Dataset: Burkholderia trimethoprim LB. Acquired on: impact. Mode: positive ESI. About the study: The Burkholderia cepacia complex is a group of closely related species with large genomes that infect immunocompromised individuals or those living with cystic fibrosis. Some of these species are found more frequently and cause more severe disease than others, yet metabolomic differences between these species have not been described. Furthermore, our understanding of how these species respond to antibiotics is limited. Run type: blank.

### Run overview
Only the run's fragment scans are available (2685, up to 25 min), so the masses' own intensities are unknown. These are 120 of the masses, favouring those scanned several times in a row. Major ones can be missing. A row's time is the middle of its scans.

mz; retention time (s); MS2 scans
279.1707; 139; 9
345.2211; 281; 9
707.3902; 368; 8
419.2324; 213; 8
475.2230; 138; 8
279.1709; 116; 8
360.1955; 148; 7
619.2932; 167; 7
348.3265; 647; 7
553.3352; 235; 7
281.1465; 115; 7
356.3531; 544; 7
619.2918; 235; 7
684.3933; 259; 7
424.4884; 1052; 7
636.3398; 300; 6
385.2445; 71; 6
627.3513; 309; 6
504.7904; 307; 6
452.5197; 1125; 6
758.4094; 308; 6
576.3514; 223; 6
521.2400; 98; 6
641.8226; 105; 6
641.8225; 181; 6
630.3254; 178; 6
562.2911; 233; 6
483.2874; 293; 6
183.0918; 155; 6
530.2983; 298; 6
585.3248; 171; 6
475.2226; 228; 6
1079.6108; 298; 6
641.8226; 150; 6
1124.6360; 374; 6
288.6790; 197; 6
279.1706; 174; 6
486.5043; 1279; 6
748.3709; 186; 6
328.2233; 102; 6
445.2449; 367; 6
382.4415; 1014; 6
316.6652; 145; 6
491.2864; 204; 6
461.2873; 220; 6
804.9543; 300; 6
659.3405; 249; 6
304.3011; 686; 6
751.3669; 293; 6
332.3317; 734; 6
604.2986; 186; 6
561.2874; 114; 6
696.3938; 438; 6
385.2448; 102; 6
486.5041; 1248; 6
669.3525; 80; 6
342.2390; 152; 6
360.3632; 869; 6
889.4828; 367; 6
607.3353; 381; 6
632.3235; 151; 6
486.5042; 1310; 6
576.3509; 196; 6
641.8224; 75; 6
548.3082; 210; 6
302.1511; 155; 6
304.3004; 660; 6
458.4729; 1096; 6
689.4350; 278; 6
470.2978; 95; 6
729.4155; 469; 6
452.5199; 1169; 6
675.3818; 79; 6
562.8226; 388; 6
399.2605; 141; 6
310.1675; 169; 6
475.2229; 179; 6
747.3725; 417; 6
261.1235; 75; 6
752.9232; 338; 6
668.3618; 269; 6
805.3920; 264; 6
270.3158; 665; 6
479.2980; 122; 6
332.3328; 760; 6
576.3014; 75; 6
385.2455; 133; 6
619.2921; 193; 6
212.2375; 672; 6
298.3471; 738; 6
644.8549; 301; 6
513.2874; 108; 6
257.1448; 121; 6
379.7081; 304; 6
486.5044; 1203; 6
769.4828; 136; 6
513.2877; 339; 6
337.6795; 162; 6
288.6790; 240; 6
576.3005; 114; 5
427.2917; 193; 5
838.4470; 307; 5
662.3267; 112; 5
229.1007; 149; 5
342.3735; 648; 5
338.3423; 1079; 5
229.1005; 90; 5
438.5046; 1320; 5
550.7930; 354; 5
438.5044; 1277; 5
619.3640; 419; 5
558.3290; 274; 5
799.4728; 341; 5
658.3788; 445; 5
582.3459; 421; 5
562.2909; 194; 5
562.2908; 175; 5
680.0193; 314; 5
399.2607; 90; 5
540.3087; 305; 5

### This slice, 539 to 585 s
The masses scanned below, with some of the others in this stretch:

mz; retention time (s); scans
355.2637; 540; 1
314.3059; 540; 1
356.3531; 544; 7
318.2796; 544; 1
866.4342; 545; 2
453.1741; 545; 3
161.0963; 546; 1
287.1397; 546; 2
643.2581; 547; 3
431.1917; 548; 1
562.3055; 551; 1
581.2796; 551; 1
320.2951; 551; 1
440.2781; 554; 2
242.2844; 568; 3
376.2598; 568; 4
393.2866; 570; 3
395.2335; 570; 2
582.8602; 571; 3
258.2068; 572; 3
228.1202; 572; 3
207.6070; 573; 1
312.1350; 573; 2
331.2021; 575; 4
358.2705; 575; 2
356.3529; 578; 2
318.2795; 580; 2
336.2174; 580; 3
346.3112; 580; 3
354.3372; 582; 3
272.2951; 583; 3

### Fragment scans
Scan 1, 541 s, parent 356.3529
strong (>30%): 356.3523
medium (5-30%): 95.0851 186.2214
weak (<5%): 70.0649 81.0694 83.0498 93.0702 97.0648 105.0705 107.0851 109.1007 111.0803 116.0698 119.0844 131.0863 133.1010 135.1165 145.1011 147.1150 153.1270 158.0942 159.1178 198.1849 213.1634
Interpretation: Composition C22H46NO2+; not identified further.
Chance of each structure for C22H46NO2 [M]+:
  CCCCCCCCCC[N+](C)(C)CCCCCCCCCC(=O)O (in silico): 0.15
  something else: 0.85

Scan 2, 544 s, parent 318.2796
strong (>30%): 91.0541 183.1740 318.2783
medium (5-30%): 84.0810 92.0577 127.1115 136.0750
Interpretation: Composition C21H36NO+; not identified further.

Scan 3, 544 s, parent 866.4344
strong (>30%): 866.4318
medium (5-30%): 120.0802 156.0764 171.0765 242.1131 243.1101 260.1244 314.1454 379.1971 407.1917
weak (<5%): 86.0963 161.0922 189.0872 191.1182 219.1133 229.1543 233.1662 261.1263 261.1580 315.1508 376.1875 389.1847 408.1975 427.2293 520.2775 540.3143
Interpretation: By mass alone: 171.0765 C7H11N2O3+, 161.0922 C6H13N2O3+, 156.0764 C6H10N3O2+, 86.0963 C5H12N+. No confident formula. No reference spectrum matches.

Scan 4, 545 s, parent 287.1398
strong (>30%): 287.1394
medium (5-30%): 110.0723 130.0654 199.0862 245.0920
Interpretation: Neutral losses: C3H6 to 245.0920. C16H19N2O3+; most likely C16H18N2O3 as [M+H]+. No structure assigned.

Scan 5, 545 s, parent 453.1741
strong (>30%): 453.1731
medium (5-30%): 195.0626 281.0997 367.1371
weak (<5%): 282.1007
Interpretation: Tentatively CC1CC(=O)OC(C)CC(=O)OC(C)CC(=O)OC(C)CC(=O)OC(C)CC(=O)O1 (C20H30O10, [M+Na]+).
Chance of each structure for C20H30O10 [M+Na]+:
  CC1CC(=O)OC(C)CC(=O)OC(C)CC(=O)OC(C)CC(=O)OC(C)CC(=O)O1: 0.51
  CCC1OC(=O)C(CC)OC(=O)C(CC)OC(=O)C(CC)OC(=O)C(CC)OC1=O: 0.04
  something else: 0.45

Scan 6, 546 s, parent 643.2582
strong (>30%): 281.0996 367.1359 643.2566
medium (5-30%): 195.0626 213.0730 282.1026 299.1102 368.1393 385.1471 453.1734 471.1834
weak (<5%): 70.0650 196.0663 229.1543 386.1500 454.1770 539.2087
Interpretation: [M+Na]+ of C28H44O15, probably CC(O)CC(=O)OC(C)CC(=O)OC(C)CC(=O)OC(C)CC(=O)OC(C)CC(=O)OC(C)CC(=O)OC(C)CC(=O)O.
Chance of each structure for C28H44O15 [M+Na]+:
  CC(O)CC(=O)OC(C)CC(=O)OC(C)CC(=O)OC(C)CC(=O)OC(C)CC(=O)OC(C)CC(=O)OC(C)CC(=O)O: 0.80
  something else: 0.20

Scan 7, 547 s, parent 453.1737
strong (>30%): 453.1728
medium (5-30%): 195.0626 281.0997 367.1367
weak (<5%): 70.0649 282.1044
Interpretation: Tentatively CC1CC(=O)OC(C)CC(=O)OC(C)CC(=O)OC(C)CC(=O)OC(C)CC(=O)O1 (C20H30O10, [M+Na]+).
Chance of each structure for C20H30O10 [M+Na]+:
  CC1CC(=O)OC(C)CC(=O)OC(C)CC(=O)OC(C)CC(=O)OC(C)CC(=O)O1: 0.51
  CCC1OC(=O)C(CC)OC(=O)C(CC)OC(=O)C(CC)OC(=O)C(CC)OC1=O: 0.04
  something else: 0.45

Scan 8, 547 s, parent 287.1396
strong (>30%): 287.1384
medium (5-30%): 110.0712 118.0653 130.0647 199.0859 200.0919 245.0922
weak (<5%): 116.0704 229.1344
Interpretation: Neutral losses: C3H6 to 245.0922. Ion formula probably C16H19N2O3+.

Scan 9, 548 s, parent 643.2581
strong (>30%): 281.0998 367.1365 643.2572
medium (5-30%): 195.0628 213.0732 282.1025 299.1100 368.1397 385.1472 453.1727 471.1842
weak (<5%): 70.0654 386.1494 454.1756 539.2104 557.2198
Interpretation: [M+Na]+ of C28H44O15, probably CC(O)CC(=O)OC(C)CC(=O)OC(C)CC(=O)OC(C)CC(=O)OC(C)CC(=O)OC(C)CC(=O)OC(C)CC(=O)O.
Chance of each structure for C28H44O15 [M+Na]+:
  CC(O)CC(=O)OC(C)CC(=O)OC(C)CC(=O)OC(C)CC(=O)OC(C)CC(=O)OC(C)CC(=O)OC(C)CC(=O)O: 0.80
  something else: 0.20

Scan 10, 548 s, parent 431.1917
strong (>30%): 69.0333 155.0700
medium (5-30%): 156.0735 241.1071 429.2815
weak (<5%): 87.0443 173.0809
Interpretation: Appears at about the same time as scan 5, and the two masses fit one molecule, C20H30O10, as [M+Na]+ there and [M+H]+ here. [M+H]+ of C20H30O10; a weak lead is CC1CC(=O)OC(C)CC(=O)OC(C)CC(=O)OC(C)CC(=O)OC(C)CC(=O)O1 or something close to it. Class: Carboxylic acids and derivatives.
Chance of each structure for C20H30O10 [M+H]+:
  CC1CC(=O)OC(C)CC(=O)OC(C)CC(=O)OC(C)CC(=O)OC(C)CC(=O)O1: 0.34
  something else: 0.66

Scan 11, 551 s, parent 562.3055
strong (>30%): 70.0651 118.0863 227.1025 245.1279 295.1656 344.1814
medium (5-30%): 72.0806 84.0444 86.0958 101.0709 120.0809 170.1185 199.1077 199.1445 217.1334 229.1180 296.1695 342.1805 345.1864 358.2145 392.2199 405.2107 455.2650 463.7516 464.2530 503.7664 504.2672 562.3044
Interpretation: By mass alone: 118.0863 C5H12NO2+, 86.0958 C5H12N+, 84.0444 C4H6NO+, 72.0806 C4H10N+, 70.0651 C4H8N+. No confident formula. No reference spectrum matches.

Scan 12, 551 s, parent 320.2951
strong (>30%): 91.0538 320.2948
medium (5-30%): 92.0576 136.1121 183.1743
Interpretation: Composition C21H38NO+; not identified further. Class: Benzene and substituted derivatives.

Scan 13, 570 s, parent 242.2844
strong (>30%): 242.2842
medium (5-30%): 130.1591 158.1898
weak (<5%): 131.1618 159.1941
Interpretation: Composition C16H36N+; not identified further.

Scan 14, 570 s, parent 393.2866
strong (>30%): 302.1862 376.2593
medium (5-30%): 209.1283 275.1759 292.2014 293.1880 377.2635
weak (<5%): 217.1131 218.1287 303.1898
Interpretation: Neutral losses: NH3 to 376.2593. Tentatively CC(C)(C)C(=O)Nc1cc(NC(=O)C(C)(C)C)cc(NC(=O)C(C)(C)C)c1 (C21H33N3O3, [M+NH4]+). Class: Benzene and substituted derivatives.
Chance of each structure for C21H33N3O3 [M+NH4]+:
  CC(C)(C)C(=O)Nc1cc(NC(=O)C(C)(C)C)cc(NC(=O)C(C)(C)C)c1: 0.51
  N-[3,5-bis(2-methylbutanoylamino)phenyl]-2-methylbutanamide, CCC(C)C(=O)Nc1cc(NC(=O)C(C)CC)cc(NC(=O)C(C)CC)c1: 0.05
  something else: 0.44

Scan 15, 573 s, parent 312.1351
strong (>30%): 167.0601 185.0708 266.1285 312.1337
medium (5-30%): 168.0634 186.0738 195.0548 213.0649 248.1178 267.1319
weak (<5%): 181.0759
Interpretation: Neutral losses: CH2O2 to 266.1285, CH2O2 + H2O to 248.1178. Tentatively CC(C)C(NC(=O)c1cc2c(cn1)[nH]c1ccccc12)C(=O)O (C17H17N3O3, [M+H]+).
Chance of each structure for C17H17N3O3 [M+H]+:
  CC(C)C(NC(=O)c1cc2c(cn1)[nH]c1ccccc12)C(=O)O: 0.58
  CC(C)C(NC(=O)c1nccc2c1[nH]c1ccccc12)C(=O)O (in silico): 0.05
  something else: 0.37

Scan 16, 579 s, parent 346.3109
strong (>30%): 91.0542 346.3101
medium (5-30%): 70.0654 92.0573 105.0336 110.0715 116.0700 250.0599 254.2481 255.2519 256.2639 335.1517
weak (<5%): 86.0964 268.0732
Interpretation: C23H40NO+; most likely C23H40NO as [M]+. No structure assigned.
Chance of each structure for C23H40NO [M]+:
  CC(=O)CCCCCCCCCCCC[N+](C)(C)Cc1ccccc1: 0.51
  something else: 0.49

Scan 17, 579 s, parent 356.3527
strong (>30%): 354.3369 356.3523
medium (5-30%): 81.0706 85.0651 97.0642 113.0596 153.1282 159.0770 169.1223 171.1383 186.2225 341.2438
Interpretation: Ion formula probably C22H46NO2+.
Chance of each structure for C22H45NO2 [M+H]+:
  CCCCCCCCCCCCNCCCCCCCCCC(=O)O (in silico): 0.07
  6-(hexadecylamino)hexanoic acid, CCCCCCCCCCCCCCCCNCCCCCC(=O)O: 0.04
  something else: 0.89

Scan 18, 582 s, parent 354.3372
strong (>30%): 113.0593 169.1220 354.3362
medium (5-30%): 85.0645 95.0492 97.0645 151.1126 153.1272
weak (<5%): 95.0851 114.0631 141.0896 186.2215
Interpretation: Composition C22H44NO2+; not identified further.

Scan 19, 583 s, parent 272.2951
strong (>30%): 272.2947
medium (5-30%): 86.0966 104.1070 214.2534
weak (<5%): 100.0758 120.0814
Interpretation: Composition C17H38NO+; not identified further. Class: Organonitrogen compounds.

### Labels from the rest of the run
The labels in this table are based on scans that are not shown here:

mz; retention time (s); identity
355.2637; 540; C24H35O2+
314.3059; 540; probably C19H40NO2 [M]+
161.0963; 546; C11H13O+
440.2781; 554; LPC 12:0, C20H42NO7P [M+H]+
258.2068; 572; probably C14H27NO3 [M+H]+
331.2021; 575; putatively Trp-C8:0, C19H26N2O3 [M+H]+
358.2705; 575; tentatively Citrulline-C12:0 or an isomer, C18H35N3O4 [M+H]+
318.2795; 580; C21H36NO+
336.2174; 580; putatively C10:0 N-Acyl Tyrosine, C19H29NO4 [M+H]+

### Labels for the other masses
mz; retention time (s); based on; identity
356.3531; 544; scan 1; C22H46NO2+
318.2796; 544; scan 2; C21H36NO+
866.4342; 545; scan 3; unlabelled
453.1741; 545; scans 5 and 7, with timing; probably [M+Na]+ of the molecule that gives 431.1917 (C20H30O10), usually a lab contaminant
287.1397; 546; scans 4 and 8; probably C16H18N2O3 [M+H]+
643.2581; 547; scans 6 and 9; likely CC(O)CC(=O)OC(C)CC(=O)OC(C)CC(=O)OC(C)CC(=O)OC(C)CC(=O)OC(C)CC(=O)OC(C)CC(=O)O, C28H44O15 [M+Na]+, usually a lab contaminant
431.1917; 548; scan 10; tentatively CC1CC(=O)OC(C)CC(=O)OC(C)CC(=O)OC(C)CC(=O)OC(C)CC(=O)O1 or an isomer, C20H30O10 [M+H]+, usually a lab contaminant
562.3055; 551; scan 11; unlabelled
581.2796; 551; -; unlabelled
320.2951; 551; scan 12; C21H38NO+
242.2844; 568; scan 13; C16H36N+
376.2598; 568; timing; probably [M+H]+ of the molecule that gives 393.2866 (C21H33N3O3), usually a lab contaminant
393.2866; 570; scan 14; tentatively CC(C)(C)C(=O)Nc1cc(NC(=O)C(C)(C)C)cc(NC(=O)C(C)(C)C)c1, C21H33N3O3 [M+NH4]+, usually a lab contaminant
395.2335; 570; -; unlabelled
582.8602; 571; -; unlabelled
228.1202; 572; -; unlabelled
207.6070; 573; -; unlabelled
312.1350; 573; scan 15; tentatively CC(C)C(NC(=O)c1cc2c(cn1)[nH]c1ccccc12)C(=O)O, C17H17N3O3 [M+H]+
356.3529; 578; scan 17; tentatively C22H46NO2+
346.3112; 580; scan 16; probably C23H40NO [M]+
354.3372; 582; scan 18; C22H44NO2+
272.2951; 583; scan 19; C17H38NO+

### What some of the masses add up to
- At 548 s, 2 masses probably come from one molecule, tentatively CC1CC(=O)OC(C)CC(=O)OC(C)CC(=O)OC(C)CC(=O)OC(C)CC(=O)O1 or an isomer (C20H30O10), usually a lab contaminant: 431.1917 [M+H]+ and 453.1741 [M+Na]+.
- At 570 s, 2 masses probably come from one molecule, tentatively CC(C)(C)C(=O)Nc1cc(NC(=O)C(C)(C)C)cc(NC(=O)C(C)(C)C)c1 (C21H33N3O3), usually a lab contaminant: 393.2866 [M+NH4]+ and 376.2598 [M+H]+.